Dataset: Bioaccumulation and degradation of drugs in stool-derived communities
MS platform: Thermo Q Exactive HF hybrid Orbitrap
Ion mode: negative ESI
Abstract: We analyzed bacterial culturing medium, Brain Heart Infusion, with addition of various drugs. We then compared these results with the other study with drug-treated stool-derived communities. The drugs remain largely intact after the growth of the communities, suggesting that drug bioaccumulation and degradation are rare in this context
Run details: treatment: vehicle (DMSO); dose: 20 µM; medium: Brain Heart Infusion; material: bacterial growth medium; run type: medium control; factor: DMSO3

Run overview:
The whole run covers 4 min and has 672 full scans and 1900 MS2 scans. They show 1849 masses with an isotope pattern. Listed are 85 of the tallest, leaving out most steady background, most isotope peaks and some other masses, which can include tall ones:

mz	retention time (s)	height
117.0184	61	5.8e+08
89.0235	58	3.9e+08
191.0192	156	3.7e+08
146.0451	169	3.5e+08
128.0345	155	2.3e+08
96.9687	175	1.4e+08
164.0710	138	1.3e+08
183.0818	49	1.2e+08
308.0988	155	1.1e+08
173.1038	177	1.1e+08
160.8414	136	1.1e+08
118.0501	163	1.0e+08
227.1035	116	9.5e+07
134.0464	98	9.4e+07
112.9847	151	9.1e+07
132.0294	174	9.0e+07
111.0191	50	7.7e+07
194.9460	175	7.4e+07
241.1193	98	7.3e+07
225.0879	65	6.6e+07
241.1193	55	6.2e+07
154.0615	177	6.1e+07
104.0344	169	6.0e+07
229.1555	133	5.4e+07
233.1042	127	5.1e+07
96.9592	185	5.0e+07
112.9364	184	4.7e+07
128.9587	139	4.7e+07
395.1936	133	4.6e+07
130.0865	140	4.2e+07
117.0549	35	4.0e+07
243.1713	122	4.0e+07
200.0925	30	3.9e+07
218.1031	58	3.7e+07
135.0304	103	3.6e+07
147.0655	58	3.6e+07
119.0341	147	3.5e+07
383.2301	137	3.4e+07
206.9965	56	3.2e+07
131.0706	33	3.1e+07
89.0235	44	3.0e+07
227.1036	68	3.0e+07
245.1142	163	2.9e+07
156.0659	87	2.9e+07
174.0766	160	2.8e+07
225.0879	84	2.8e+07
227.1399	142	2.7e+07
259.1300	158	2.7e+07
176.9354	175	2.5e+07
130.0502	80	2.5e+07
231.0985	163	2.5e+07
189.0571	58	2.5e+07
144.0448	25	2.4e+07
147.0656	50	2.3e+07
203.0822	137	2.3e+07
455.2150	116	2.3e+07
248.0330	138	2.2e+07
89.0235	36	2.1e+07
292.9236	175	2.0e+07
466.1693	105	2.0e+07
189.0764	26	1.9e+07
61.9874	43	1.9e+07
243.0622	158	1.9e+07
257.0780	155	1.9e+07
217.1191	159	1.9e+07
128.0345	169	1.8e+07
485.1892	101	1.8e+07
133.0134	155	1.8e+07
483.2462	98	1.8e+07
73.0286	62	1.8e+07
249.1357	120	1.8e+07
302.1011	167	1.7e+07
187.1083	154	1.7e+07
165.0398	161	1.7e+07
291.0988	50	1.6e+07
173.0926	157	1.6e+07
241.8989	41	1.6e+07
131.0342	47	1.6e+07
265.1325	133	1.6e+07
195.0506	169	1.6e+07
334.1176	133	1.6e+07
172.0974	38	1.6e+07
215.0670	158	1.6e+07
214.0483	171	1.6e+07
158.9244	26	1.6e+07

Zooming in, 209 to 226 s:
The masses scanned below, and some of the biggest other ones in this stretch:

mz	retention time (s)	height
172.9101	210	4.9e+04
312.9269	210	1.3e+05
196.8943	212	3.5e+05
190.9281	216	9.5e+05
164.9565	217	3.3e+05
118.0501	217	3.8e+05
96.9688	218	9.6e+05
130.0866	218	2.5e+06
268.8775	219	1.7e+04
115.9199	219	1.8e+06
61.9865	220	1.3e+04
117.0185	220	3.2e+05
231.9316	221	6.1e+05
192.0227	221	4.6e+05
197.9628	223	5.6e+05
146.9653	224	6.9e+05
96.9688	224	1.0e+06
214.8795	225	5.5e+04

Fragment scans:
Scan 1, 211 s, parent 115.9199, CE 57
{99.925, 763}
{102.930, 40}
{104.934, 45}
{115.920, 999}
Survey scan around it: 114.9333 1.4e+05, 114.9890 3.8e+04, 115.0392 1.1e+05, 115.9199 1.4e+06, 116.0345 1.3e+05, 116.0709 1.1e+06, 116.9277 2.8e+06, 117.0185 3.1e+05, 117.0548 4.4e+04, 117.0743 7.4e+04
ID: Reads as inorganic or metal-containing ion. A better scan would help confirm this. (p = 0.78)

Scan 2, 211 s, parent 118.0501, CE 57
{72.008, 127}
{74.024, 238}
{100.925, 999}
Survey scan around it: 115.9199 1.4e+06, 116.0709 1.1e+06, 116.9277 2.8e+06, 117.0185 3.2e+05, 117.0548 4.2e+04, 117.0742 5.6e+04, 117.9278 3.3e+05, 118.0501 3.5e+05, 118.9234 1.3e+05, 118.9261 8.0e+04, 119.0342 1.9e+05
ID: Ion formula C4H8NO3-; adduct and structure open. The spectrum may be mixed.

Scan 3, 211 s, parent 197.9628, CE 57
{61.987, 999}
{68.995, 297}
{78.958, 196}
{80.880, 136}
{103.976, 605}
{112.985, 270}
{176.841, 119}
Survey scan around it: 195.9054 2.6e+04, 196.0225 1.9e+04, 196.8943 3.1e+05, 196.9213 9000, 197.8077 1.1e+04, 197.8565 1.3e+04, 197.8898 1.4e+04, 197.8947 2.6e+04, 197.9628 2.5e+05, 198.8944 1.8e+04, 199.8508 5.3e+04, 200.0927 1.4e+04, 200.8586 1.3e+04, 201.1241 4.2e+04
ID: Reads as salt cluster ion (C2NO5F3Na-). (p = 0.97)

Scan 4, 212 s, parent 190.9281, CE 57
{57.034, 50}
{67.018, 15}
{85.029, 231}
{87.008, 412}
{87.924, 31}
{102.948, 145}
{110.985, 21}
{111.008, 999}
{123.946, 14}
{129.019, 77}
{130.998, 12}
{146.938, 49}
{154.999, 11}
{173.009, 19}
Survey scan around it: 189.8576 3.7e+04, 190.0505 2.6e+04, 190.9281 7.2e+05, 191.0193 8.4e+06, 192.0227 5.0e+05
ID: Reads as inorganic or metal-containing ion. A better scan would help confirm this. (p = 0.78) The spectrum may be mixed.

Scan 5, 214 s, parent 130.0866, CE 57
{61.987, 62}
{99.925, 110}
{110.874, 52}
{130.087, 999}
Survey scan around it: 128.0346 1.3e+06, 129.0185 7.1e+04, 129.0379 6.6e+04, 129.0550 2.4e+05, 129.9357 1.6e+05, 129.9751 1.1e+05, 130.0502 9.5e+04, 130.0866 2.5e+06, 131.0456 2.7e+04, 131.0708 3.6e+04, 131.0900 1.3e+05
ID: Ion formula probably C6H12NO2-.

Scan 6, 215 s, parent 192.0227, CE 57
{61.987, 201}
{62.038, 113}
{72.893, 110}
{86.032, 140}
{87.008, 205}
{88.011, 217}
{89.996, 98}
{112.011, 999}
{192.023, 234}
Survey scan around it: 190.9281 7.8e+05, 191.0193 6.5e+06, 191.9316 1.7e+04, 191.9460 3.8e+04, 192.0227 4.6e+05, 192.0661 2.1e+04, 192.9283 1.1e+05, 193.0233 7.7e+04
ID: Ion formula C6H7O7-; adduct and structure open. The selected precursor is its M+1 isotope peak.

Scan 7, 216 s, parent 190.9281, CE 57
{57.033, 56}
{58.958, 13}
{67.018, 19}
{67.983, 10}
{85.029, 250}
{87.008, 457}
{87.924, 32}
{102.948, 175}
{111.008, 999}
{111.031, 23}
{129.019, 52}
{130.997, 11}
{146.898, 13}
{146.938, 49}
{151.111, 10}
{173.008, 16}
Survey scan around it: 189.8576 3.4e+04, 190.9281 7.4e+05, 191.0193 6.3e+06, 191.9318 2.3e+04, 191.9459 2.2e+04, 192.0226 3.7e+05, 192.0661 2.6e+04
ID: Reads as inorganic or metal-containing ion. A better scan would help confirm this. (p = 0.78) The spectrum may be mixed.

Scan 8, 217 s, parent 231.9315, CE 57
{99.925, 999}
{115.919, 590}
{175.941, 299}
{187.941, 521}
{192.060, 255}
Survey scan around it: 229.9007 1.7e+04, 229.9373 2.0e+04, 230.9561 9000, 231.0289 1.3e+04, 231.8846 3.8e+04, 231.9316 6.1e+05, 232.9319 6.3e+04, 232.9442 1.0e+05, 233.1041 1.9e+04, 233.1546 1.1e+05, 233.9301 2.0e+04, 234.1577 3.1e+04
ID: Reads as inorganic or metal-containing ion. (p = 0.65)

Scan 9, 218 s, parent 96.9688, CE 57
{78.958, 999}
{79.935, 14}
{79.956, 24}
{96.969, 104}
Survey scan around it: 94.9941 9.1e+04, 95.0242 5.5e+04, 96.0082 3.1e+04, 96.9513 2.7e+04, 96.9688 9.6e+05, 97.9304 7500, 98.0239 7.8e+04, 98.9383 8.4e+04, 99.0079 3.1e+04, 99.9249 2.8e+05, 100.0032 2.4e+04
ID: Ion formula probably CH2ClO3-. A better scan would help confirm this. (p = 0.79).
Peaks:
- 78.958 CClO2-
- 96.969 CH2ClO3- precursor

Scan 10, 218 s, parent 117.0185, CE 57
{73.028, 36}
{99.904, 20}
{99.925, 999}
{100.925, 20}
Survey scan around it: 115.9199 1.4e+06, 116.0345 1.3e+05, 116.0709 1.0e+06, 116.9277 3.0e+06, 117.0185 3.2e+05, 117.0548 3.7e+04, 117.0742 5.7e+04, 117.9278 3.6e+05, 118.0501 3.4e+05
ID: Ion formula C4H5O4-; adduct and structure open. The spectrum may be mixed.

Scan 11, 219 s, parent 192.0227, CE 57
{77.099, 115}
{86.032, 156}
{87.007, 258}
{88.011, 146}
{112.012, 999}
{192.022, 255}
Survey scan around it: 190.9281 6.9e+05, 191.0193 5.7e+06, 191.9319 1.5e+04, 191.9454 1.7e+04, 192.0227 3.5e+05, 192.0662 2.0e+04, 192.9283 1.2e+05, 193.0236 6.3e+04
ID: Ion formula probably C6H7O7-. The selected precursor is its M+1 isotope peak.

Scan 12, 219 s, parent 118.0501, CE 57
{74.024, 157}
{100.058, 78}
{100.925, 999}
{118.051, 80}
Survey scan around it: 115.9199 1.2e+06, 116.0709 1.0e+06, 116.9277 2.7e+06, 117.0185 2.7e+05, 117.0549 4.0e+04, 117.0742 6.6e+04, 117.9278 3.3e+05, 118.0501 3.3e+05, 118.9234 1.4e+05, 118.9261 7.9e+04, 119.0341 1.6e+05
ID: Ion formula probably C4H8NO3-. The spectrum may be mixed.

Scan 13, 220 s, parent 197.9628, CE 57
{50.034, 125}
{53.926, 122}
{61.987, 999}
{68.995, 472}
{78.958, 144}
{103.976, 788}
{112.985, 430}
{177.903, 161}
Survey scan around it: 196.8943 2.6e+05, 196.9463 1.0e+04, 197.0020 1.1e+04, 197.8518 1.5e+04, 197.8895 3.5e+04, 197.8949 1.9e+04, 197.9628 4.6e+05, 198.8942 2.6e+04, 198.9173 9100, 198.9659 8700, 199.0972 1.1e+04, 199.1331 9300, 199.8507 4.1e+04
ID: Reads as salt cluster ion (C2NO5F3Na-). (p = 0.97)

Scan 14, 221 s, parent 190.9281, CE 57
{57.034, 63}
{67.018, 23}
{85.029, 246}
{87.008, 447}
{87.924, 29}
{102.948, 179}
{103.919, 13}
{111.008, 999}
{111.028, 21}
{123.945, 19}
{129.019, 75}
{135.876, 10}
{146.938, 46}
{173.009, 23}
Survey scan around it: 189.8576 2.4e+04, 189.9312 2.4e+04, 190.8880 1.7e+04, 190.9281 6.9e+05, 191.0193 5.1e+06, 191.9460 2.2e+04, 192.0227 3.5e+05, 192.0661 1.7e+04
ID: Reads as inorganic or metal-containing ion. A better scan would help confirm this. (p = 0.78) The spectrum may be mixed.

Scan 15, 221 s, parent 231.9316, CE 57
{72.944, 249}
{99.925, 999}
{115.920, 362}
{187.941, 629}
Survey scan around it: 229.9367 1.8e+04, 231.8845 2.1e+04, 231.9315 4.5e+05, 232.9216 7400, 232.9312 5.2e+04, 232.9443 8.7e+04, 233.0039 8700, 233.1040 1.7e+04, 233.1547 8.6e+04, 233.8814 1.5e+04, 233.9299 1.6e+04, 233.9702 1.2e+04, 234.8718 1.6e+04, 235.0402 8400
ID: Reads as inorganic or metal-containing ion. (p = 0.65)

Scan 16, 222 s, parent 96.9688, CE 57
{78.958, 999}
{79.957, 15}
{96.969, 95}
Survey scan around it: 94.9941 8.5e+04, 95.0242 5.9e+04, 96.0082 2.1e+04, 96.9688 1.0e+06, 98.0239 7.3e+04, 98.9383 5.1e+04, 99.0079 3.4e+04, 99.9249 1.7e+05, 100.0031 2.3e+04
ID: Ion formula probably CH2ClO3-. A better scan would help confirm this. (p = 0.79).
Peaks:
- 78.958 CClO2-
- 96.969 CH2ClO3- precursor

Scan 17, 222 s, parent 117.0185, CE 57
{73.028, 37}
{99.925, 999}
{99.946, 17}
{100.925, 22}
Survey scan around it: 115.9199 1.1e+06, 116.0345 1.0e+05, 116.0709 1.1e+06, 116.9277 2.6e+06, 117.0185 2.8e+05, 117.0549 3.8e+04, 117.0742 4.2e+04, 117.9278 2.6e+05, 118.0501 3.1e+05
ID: Ion formula C4H5O4-; adduct and structure open. The spectrum may be mixed.

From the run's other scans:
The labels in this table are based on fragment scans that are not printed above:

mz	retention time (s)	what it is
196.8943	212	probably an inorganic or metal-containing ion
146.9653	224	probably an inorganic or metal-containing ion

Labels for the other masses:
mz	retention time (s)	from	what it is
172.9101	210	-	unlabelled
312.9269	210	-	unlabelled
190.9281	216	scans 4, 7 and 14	probably an inorganic or metal-containing ion
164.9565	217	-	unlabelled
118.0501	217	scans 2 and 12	probably C4H8NO3- (the spectrum may be mixed)
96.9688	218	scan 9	tentatively CH2ClO3-
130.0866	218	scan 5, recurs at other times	tentatively C6H12NO2- (perhaps background, or a peak's tail)
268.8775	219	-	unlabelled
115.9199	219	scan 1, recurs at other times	probably an inorganic or metal-containing ion (perhaps background, or a peak's tail)
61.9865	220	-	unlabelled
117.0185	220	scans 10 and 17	probably C4H5O4- (the spectrum may be mixed)
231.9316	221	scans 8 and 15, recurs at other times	probably an inorganic or metal-containing ion (perhaps background, or a peak's tail)
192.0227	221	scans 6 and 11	perhaps an isotope peak of C6H7O7-
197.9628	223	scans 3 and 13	probably a salt cluster ion
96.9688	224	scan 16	tentatively CH2ClO3-
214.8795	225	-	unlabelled